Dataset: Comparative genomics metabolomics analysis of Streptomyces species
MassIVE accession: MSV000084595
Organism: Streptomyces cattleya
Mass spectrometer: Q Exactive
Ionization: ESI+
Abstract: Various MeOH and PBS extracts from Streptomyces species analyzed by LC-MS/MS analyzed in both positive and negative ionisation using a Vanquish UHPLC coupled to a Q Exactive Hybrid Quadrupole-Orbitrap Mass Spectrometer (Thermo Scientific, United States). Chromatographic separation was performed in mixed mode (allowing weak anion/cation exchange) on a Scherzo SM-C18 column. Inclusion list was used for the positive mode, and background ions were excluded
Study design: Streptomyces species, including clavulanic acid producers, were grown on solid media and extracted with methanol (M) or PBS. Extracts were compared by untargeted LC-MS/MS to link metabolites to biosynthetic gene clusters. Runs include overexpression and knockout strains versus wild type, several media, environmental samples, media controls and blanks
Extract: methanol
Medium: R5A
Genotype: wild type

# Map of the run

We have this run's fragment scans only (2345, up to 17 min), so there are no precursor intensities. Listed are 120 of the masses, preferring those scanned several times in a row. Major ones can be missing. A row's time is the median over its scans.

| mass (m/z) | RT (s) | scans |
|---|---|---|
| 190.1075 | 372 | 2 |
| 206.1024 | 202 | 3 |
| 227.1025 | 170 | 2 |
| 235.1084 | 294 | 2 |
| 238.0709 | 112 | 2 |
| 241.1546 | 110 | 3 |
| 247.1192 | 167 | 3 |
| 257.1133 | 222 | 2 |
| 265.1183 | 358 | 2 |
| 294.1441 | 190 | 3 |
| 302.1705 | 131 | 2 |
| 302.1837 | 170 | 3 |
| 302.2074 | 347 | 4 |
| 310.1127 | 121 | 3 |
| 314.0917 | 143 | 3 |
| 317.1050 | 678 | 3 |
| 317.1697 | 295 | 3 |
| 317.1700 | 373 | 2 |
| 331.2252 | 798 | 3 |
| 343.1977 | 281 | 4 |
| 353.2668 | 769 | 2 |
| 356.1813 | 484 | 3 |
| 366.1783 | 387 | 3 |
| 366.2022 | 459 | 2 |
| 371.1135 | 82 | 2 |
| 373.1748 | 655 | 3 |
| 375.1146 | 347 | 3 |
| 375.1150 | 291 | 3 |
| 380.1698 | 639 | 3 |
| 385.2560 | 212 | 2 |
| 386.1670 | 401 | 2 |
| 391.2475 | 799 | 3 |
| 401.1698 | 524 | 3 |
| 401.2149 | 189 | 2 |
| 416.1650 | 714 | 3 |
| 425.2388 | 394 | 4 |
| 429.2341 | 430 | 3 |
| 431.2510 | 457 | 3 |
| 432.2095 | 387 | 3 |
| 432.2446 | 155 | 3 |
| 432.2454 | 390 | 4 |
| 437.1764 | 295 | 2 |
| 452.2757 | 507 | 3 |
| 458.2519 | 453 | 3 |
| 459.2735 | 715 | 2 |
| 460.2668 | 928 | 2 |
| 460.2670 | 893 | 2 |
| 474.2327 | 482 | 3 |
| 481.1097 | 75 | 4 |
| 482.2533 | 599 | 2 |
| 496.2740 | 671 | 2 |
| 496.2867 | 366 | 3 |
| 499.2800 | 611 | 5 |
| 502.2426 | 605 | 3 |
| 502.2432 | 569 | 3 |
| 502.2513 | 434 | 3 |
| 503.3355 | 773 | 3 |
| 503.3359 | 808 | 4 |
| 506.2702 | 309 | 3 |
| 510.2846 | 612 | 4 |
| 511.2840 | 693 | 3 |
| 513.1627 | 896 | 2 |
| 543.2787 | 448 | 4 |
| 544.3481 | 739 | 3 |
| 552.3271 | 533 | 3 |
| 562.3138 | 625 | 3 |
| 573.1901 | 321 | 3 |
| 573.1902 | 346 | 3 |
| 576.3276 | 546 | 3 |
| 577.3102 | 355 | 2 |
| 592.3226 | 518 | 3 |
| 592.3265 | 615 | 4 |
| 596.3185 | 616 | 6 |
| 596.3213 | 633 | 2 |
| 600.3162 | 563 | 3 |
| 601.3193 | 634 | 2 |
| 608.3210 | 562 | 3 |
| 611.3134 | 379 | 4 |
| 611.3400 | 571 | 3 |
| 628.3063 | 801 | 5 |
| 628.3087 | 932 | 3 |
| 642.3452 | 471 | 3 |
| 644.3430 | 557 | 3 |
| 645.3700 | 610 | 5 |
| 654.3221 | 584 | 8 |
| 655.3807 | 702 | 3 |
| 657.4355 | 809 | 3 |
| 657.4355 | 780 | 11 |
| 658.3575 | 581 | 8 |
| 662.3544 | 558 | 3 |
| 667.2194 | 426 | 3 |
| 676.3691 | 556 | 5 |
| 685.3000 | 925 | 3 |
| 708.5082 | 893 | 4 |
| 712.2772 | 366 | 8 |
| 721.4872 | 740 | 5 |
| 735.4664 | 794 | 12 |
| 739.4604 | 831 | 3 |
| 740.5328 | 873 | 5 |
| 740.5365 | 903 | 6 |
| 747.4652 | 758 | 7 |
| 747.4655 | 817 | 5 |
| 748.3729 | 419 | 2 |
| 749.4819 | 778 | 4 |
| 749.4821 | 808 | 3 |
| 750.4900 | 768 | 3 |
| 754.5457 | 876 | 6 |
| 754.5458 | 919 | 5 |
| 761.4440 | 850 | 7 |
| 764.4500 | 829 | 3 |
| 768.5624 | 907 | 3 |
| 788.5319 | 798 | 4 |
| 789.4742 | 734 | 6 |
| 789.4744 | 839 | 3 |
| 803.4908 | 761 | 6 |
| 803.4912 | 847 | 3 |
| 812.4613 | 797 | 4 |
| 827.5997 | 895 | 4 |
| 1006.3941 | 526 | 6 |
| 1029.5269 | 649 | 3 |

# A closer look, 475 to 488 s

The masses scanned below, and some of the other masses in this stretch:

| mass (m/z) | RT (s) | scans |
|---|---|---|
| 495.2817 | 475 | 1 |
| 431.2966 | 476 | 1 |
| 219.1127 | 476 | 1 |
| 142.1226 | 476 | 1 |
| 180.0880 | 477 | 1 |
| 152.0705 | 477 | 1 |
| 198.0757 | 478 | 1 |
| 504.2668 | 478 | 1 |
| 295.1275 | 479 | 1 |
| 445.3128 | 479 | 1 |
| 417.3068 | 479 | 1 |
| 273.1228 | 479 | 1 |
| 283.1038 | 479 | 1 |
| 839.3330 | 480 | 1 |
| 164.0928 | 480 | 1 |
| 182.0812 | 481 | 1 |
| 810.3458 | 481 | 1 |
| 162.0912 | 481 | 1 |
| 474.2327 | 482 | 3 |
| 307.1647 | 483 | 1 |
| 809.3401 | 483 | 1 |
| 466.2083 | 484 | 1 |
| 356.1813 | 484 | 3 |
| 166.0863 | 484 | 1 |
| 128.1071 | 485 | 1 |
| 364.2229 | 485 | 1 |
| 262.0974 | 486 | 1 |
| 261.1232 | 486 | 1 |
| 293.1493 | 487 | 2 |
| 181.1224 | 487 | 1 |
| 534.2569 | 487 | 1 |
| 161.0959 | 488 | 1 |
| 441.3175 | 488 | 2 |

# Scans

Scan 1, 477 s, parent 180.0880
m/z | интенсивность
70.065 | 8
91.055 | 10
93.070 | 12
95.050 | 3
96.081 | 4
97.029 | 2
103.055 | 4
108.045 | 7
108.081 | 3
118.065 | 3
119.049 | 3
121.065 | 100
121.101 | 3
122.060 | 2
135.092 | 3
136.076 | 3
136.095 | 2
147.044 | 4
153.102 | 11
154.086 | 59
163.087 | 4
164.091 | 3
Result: Best ion formula, uncertain: C7H10N5O+. Another ion of the same compound would help confirm this. Some main peaks are unassigned, so the spectrum may be mixed.

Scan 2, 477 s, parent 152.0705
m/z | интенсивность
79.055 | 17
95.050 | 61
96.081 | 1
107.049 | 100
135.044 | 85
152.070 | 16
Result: Composition C8H10NO2+; not identified further. Confidence 1.00.
Peaks: 79.055 C6H7+ (C2H3NO2 lost) | 95.050 C6H7O+ (C2H3NO lost) | 107.049 C7H7O+ (CH3NO lost) | 135.044 C8H7O2+ (NH3 lost) | 152.070 C8H10NO2+ precursor

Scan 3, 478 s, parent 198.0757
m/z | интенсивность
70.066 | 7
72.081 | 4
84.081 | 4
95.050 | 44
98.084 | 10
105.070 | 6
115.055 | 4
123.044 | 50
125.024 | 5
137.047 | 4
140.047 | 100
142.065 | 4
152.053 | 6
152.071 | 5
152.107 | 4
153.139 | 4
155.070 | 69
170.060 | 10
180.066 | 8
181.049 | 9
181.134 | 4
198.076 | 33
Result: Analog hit: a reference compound | COc1cc(O)c(C(C)=O)cc1OC | [M+H]+ | delta +0.9952 | +N -CH. Formula C9H11NO4, [M+H]+. The scaffold is a hypothesis.
Peaks: 95.050 C6H7O+ | 123.044 C7H7O2+ (C2H5NO2 lost) | 125.024 C6H5O3+ (C3H7NO lost) | 140.047 C7H8O3+• | 152.071 C8H10NO2+ (CH2O2 lost) | 155.070 C8H11O3+ (HNCO lost) | 180.066 C9H10NO3+ (H2O lost) | 198.076 C9H12NO4+ precursor

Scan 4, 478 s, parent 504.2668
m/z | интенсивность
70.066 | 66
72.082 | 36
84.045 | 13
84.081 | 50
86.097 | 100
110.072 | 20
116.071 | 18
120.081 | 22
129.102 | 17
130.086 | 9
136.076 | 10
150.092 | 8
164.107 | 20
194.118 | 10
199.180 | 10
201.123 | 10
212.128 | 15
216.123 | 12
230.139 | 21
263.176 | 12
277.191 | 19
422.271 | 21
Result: Small ions: 164.107 C10H14NO+, 150.092 C9H12NO+, 136.076 C8H10NO+, 130.086 C6H12NO2+, 129.102 C6H13N2O+, 120.081 C8H10N+, 116.071 C5H10NO2+, 110.072 C5H8N3+, 86.097 C5H12N+, 84.081 C5H10N+, 84.045 C4H6NO+.

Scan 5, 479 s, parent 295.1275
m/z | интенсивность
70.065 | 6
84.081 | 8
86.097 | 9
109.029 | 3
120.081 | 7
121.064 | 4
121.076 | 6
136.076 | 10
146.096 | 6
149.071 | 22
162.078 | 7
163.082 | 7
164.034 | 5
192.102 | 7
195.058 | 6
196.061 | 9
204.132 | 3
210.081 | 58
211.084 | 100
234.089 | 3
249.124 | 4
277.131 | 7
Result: Losses from the precursor: C6H10O4 to 149.071. Small ions: 162.078 C7H8N5+, 146.096 C10H12N+, 136.076 C8H10NO+, 120.081 C8H10N+, 86.097 C5H12N+, 84.081 C5H10N+, 70.065 C4H8N+.

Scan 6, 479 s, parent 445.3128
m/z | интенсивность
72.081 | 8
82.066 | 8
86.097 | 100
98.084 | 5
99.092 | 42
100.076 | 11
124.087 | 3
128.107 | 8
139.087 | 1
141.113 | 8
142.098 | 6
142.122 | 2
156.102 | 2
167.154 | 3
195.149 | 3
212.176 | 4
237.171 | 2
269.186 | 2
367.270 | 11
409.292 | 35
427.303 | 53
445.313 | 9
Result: Ion C20H41N6O5+, likely [M+H]+ of C20H40N6O5; structure open. Confidence 0.98. Class: Carboxylic acids and derivatives.
Peaks: 72.081 C4H10N+ | 82.066 C5H8N+ | 86.097 C5H12N+ | 99.092 C5H11N2+ | 100.076 C5H10NO+ | 128.107 C7H14NO+ | 141.113 C6H13N4+ | 142.098 C6H12N3O+ | 367.270 C19H35N4O3+ (CH6N2O2 lost) | 409.292 C20H37N6O3+ (2 H2O lost) | 427.303 C20H39N6O4+ (H2O lost) | 445.313 C20H41N6O5+ precursor

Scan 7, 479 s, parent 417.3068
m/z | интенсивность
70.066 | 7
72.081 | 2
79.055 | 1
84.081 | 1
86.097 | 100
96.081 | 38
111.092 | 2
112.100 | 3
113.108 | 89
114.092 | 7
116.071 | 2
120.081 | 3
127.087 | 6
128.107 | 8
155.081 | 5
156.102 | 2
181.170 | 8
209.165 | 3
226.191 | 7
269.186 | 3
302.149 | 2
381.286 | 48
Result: Best ion formula, uncertain: C20H41N4O5+. Another ion of the same compound would help confirm this. Confidence 0.73.
Peaks: 70.066 C4H8N+ | 86.097 C5H12N+ | 96.081 C6H10N+ | 113.108 C6H13N2+ | 114.092 C6H12NO+ | 127.087 C6H11N2O+ | 128.107 C7H14NO+ | 155.081 C7H11N2O2+ | 181.170 C11H21N2+ | 226.191 C12H24N3O+ | 381.286 C20H37N4O3+ (2 H2O lost)

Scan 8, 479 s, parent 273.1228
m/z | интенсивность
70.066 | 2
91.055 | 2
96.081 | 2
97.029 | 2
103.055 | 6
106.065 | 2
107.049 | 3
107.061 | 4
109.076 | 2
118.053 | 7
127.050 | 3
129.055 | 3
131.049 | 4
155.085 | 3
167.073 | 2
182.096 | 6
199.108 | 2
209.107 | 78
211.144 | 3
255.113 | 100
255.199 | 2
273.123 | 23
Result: Ion C15H17N2O3+, likely [M+H]+ of C15H16N2O3; structure open. Confidence 0.96.
Peaks: 103.055 C8H7+ | 107.061 C6H7N2+ | 182.096 C13H12N+ (C2H5NO3 lost) | 209.107 C14H13N2+ (CH2O2 + H2O lost) | 255.113 C15H15N2O2+ (H2O lost) | 273.123 C15H17N2O3+ precursor

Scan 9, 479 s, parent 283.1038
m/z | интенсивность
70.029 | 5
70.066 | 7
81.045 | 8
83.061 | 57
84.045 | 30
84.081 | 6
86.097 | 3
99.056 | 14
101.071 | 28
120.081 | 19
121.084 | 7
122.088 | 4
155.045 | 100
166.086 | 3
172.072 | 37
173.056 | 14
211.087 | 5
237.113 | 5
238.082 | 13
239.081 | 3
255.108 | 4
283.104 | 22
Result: Composition C11H15N4O5+; not identified further. Confidence 0.99.
Peaks: 70.029 C3H4NO+ | 70.066 C4H8N+ | 81.045 C4H5N2+ | 83.061 C4H7N2+ | 84.045 C4H6NO+ | 84.081 C5H10N+ | 99.056 C4H7N2O+ | 101.071 C4H9N2O+ | 120.081 C8H10N+ | 155.045 C6H7N2O3+ | 172.072 C6H10N3O3+ | 173.056 C6H9N2O4+ | 238.082 C10H12N3O4+ (CH3NO lost) | 283.104 C11H15N4O5+ precursor

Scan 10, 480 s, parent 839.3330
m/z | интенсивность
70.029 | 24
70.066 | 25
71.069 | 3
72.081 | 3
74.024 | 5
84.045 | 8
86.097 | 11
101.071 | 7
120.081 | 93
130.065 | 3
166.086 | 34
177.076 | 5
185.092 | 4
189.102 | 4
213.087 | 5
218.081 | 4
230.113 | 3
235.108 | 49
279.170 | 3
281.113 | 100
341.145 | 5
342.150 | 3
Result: Small ions: 120.081 C8H10N+, 101.071 C4H9N2O+, 86.097 C5H12N+, 84.045 C4H6NO+.

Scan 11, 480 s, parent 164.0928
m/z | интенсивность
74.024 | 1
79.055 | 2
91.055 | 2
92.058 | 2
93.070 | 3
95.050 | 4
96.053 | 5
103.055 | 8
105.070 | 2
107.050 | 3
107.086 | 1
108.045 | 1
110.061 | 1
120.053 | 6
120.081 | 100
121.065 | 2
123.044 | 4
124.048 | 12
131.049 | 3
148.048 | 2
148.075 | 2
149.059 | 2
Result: Small ions: 120.081 C8H10N+.

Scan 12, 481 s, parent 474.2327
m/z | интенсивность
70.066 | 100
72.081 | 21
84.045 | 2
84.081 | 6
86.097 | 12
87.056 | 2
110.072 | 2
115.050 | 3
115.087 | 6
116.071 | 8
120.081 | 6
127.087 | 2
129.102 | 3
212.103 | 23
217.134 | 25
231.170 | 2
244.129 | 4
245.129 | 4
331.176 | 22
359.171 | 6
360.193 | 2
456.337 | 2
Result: Small ions: 120.081 C8H10N+, 116.071 C5H10NO2+, 115.087 C5H11N2O+, 86.097 C5H12N+, 84.081 C5H10N+.

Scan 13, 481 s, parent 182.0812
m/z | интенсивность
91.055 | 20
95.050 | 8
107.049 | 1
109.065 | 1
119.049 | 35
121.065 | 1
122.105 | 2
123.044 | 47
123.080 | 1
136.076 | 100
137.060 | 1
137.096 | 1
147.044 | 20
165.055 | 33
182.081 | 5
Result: Composition C9H12NO3+; not identified further. Confidence 1.00.
Peaks: 91.055 C7H7+ (C2H5NO3 lost) | 95.050 C6H7O+ (C3H5NO2 lost) | 119.049 C8H7O+ (CH5NO2 lost) | 123.044 C7H7O2+ (C2H5NO lost) | 136.076 C8H10NO+ (CH2O2 lost) | 147.044 C9H7O2+ (H2O + NH3 lost) | 165.055 C9H9O3+ (NH3 lost) | 182.081 C9H12NO3+ precursor

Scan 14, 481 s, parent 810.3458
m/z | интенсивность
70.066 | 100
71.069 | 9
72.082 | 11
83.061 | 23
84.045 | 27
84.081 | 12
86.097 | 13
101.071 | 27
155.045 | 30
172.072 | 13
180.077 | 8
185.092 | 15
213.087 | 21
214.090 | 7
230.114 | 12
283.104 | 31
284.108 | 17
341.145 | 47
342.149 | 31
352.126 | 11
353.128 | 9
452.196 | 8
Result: Best ion formula, uncertain: C42H48N7O10+. Confidence 0.63.
Ranked candidates for C42H47N7O10 [M+H]+: CC1=CC(O)Oc2cc(NC(=O)C(Cc3ccc(O)cc3)NC(=O)C(Cc3ccccc3)NC(=O)C3CCCN3C(=O)C(CC(N)=O)NC(=O)C3CCC(=O)N3)ccc21 (18%) | not listed (82%)
Peaks: 70.066 C4H8N+ | 72.082 C4H10N+ | 83.061 C4H7N2+ | 84.045 C4H6NO+ | 84.081 C5H10N+ | 86.097 C5H12N+ | 101.071 C4H9N2O+ | 155.045 C6H7N2O3+ | 172.072 C6H10N3O3+ | 180.077 C8H10N3O2+ | 185.092 C8H13N2O3+ | 213.087 C9H13N2O4+ | 230.114 C9H16N3O4+ | 284.108 C20H14NO+ | 342.149 C23H20NO2+ | 352.126 C14H18N5O6+

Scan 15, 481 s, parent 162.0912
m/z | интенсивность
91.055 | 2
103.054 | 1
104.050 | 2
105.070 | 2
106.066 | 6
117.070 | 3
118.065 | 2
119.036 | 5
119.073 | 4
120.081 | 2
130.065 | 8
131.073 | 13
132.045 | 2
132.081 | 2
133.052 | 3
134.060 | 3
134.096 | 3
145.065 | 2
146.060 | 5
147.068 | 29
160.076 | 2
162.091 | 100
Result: Composition C10H12NO+; not identified further. Confidence 0.99.
Peaks: 91.055 C7H7+ (C3H5NO lost) | 103.054 C8H7+ (C2H5NO lost) | 104.050 C7H6N+ (C3H6O lost) | 105.070 C8H9+ (C2H3NO lost) | 106.066 C7H8N+ (C3H4O lost) | 117.070 C9H9+ (CH3NO lost) | 118.065 C8H8N+ (C2H4O lost) | 119.073 C8H9N+• | 120.081 C8H10N+ (C2H2O lost) | 130.065 C9H8N+ (CH4O lost) | 131.073 C9H9N+• | 132.045 C8H6NO+ (C2H6 lost) | 132.081 C9H10N+ (CH2O lost) | 134.060 C8H8NO+ (C2H4 lost) | 134.096 C9H12N+ (CO lost) | 145.065 C10H9O+ (NH3 lost) | 146.060 C9H8NO+ (CH4 lost) | 147.068 C9H9NO+• | 162.091 C10H12NO+ precursor

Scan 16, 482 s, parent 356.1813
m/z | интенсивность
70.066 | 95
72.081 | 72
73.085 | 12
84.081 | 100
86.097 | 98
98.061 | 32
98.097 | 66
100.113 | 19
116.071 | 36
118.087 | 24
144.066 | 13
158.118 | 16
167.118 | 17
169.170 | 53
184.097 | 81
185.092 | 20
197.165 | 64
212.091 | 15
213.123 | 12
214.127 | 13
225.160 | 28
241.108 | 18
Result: Small ions: 169.170 C10H21N2+, 167.118 C9H15N2O+, 158.118 C8H16NO2+, 144.066 C6H10NO3+, 118.087 C5H12NO2+, 116.071 C5H10NO2+, 100.113 C6H14N+, 98.097 C6H12N+, 98.061 C5H8NO+, 86.097 C5H12N+, 84.081 C5H10N+.

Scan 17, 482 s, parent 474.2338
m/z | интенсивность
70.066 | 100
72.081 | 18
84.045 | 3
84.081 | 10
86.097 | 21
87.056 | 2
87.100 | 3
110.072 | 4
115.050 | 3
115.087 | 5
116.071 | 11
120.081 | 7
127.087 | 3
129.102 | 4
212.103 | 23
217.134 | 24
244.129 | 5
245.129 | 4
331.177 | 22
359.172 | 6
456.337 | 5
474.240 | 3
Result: Small ions: 120.081 C8H10N+, 116.071 C5H10NO2+, 115.087 C5H11N2O+, 86.097 C5H12N+, 84.081 C5H10N+.

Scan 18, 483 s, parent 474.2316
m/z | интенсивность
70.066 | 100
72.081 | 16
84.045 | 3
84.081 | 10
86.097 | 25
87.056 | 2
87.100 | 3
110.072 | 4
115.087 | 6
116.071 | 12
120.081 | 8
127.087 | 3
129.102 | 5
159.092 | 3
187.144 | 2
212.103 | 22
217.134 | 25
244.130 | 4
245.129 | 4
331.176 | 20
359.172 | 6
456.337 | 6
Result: Small ions: 129.102 C6H13N2O+, 120.081 C8H10N+, 116.071 C5H10NO2+, 115.087 C5H11N2O+, 86.097 C5H12N+, 84.081 C5H10N+.

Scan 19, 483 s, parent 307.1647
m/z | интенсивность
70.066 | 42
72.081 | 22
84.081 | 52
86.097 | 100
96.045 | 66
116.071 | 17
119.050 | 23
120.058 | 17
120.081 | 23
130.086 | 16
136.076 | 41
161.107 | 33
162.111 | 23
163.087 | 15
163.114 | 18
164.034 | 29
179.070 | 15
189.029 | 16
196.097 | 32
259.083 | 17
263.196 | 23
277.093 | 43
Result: Best ion formula, uncertain: C16H23N2O4+. The call may need more than this one scan. Confidence 0.63.
Peaks: 70.066 C4H8N+ | 72.081 C4H10N+ | 84.081 C5H10N+ | 86.097 C5H12N+ | 96.045 C5H6NO+ | 116.071 C5H10NO2+ | 119.050 C8H7O+ | 120.058 C8H8O+• | 120.081 C8H10N+ | 130.086 C6H12NO2+ | 136.076 C8H10NO+ | 161.107 C10H13N2+ | 163.087 C9H11N2O+ | 164.034 C8H6NO3+ | 179.070 C10H11O3+ | 196.097 C10H14NO3+

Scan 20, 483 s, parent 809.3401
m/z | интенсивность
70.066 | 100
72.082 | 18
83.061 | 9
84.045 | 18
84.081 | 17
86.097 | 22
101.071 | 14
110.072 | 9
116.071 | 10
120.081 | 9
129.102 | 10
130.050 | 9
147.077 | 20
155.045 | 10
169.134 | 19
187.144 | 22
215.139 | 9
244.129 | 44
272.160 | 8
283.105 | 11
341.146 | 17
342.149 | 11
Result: Small ions: 169.134 C9H17N2O+, 155.045 C6H7N2O3+, 147.077 C5H11N2O3+, 130.050 C5H8NO3+, 129.102 C6H13N2O+, 120.081 C8H10N+, 116.071 C5H10NO2+, 110.072 C5H8N3+, 101.071 C4H9N2O+, 86.097 C5H12N+, 83.061 C4H7N2+.

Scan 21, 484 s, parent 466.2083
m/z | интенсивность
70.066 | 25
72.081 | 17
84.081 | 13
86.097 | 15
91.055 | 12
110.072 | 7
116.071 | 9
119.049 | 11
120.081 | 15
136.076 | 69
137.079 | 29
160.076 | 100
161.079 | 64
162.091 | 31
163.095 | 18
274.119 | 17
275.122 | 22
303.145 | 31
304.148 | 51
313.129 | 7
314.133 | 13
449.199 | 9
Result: Small ions: 162.091 C10H12NO+, 136.076 C8H10NO+, 120.081 C8H10N+, 116.071 C5H10NO2+, 110.072 C5H8N3+, 91.055 C7H7+, 86.097 C5H12N+, 84.081 C5H10N+.

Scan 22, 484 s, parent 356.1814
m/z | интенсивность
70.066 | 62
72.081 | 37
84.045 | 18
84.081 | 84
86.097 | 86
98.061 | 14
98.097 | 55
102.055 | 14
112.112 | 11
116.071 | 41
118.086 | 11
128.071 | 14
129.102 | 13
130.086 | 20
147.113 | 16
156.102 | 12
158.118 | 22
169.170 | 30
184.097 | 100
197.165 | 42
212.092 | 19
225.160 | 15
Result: Small ions: 169.170 C10H21N2+, 158.118 C8H16NO2+, 156.102 C8H14NO2+, 147.113 C6H15N2O2+, 130.086 C6H12NO2+, 129.102 C6H13N2O+, 128.071 C6H10NO2+, 118.086 C5H12NO2+, 116.071 C5H10NO2+, 112.112 C7H14N+, 102.055 C4H8NO2+, 98.097 C6H12N+, 98.061 C5H8NO+, 86.097 C5H12N+, 84.081 C5H10N+, 84.045 C4H6NO+. Candidate ion formulas, none certain: C16H26N3O6+, score 0.44.

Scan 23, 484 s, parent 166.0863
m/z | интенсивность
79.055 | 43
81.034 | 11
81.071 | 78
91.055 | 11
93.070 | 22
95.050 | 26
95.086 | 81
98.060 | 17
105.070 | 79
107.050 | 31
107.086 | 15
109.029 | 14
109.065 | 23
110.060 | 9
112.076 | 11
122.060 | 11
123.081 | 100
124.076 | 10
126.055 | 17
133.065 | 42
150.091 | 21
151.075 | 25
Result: Composition C9H12NO2+; not identified further. Confidence 0.96.
Peaks: 79.055 C6H7+ (C3H5NO2 lost) | 81.034 C5H5O+ (C4H7NO lost) | 81.071 C6H9+ (C3H3NO2 lost) | 91.055 C7H7+ (C2H5NO2 lost) | 93.070 C7H9+ (C2H3NO2 lost) | 95.050 C6H7O+ (C3H5NO lost) | 95.086 C7H11+ (C2HNO2 lost) | 98.060 C5H8NO+ (C4H4O lost) | 105.070 C8H9+ (CH3NO2 lost) | 107.050 C7H7O+ (C2H5NO lost) | 107.086 C8H11+ (CHNO2 lost) | 109.029 C6H5O2+ (C3H7N lost) | 109.065 C7H9O+ (C2H3NO lost) | 110.060 C6H8NO+ (C3H4O lost) | 112.076 C6H10NO+ (C3H2O lost) | 122.060 C7H8NO+ (C2H4O lost) | 123.081 C8H11O+ (HNCO lost) | 124.076 C7H10NO+ (C2H2O lost) | 126.055 C6H8NO2+ (C3H4 lost)

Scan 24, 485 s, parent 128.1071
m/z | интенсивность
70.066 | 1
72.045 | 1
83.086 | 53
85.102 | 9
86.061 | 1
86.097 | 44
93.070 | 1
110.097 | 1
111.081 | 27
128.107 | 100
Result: Composition C7H14NO+; not identified further. Confidence 1.00.
Peaks: 83.086 C6H11+ (CH3NO lost) | 85.102 C6H13+ (HNCO lost) | 86.097 C5H12N+ (C2H2O lost) | 111.081 C7H11O+ (NH3 lost) | 128.107 C7H14NO+ precursor

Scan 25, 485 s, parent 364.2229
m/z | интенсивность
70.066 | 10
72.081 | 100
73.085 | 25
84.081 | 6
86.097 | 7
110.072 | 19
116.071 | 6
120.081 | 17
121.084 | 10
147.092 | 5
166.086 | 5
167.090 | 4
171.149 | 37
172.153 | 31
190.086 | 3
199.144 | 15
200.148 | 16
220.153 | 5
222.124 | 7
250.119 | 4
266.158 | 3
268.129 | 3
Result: [M+H]+ of C19H29N3O4; a weak lead is Val-Val-Phe, CC(C)C(N)C(=O)NC(C(=O)NC(Cc1ccccc1)C(=O)O)C(C)C or something close to it. Confidence 0.51.
Ranked candidates for C19H29N3O4 [M+H]+: Val-Val-Phe, CC(C)C(N)C(=O)NC(C(=O)NC(Cc1ccccc1)C(=O)O)C(C)C (18%) | not listed (82%)
Peaks: 70.066 C4H8N+ | 72.081 C4H10N+ | 84.081 C5H10N+ | 86.097 C5H12N+ | 110.072 C5H8N3+ | 116.071 C5H10NO2+ | 120.081 C8H10N+ | 147.092 C9H11N2+ | 166.086 C9H12NO2+ | 171.149 C9H19N2O+ | 199.144 C10H19N2O2+ | 222.124 C11H16N3O2+

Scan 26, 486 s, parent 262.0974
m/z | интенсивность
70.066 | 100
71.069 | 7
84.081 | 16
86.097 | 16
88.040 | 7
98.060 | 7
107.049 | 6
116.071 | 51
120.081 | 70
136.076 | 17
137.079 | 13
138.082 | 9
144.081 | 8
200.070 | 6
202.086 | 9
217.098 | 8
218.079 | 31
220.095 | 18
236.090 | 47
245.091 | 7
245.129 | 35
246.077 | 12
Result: Small ions: 144.081 C10H10N+, 136.076 C8H10NO+, 120.081 C8H10N+, 116.071 C5H10NO2+, 107.049 C7H7O+, 98.060 C5H8NO+, 88.040 C3H6NO2+, 86.097 C5H12N+, 84.081 C5H10N+.

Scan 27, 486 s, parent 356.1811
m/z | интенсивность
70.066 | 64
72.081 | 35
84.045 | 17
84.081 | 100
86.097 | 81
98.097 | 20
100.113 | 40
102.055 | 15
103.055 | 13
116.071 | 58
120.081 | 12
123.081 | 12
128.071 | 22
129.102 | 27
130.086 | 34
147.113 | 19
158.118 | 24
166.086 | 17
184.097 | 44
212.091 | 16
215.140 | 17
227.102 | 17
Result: Small ions: 158.118 C8H16NO2+, 147.113 C6H15N2O2+, 130.086 C6H12NO2+, 129.102 C6H13N2O+, 128.071 C6H10NO2+, 123.081 C8H11O+, 120.081 C8H10N+, 116.071 C5H10NO2+, 103.055 C8H7+, 102.055 C4H8NO2+, 100.113 C6H14N+, 98.097 C6H12N+, 86.097 C5H12N+, 84.081 C5H10N+, 84.045 C4H6NO+.

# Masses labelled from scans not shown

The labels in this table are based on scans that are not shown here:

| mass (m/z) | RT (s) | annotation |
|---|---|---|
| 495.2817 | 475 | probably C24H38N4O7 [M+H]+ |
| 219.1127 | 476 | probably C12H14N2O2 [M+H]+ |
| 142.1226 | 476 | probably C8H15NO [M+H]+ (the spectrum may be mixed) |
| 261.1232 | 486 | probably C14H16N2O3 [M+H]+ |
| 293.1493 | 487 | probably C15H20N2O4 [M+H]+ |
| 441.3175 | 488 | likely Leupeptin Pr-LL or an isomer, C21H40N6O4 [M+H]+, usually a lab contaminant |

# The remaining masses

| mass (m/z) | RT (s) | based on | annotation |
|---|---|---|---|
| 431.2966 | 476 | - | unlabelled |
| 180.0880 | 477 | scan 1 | tentatively C7H10N5O+ (the spectrum may be mixed) |
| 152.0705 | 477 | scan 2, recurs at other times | C8H10NO2+ (perhaps background, or a peak's tail) |
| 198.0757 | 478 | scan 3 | probably C9H11NO4 [M+H]+ |
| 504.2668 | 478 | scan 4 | unlabelled |
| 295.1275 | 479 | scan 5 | unlabelled |
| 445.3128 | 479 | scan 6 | probably C20H40N6O5 [M+H]+ |
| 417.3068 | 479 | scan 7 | tentatively C20H41N4O5+ |
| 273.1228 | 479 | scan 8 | probably C15H16N2O3 [M+H]+ |
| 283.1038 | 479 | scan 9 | C11H15N4O5+ |
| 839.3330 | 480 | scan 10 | unlabelled |
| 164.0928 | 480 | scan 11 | unlabelled |
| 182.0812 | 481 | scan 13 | C9H12NO3+ |
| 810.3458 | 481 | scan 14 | tentatively C42H48N7O10+ |
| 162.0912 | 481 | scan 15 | C10H12NO+ |
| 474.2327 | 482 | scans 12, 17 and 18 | unlabelled |
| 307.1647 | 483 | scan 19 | tentatively C16H23N2O4+ |
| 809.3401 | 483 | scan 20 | unlabelled |
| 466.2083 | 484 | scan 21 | unlabelled |
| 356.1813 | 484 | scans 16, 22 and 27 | unlabelled |
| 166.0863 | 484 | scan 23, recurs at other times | C9H12NO2+ (perhaps background, or a peak's tail) |
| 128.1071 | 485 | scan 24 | C7H14NO+ |
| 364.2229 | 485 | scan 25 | tentatively Val-Val-Phe or an isomer, C19H29N3O4 [M+H]+ |
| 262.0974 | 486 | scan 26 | unlabelled |
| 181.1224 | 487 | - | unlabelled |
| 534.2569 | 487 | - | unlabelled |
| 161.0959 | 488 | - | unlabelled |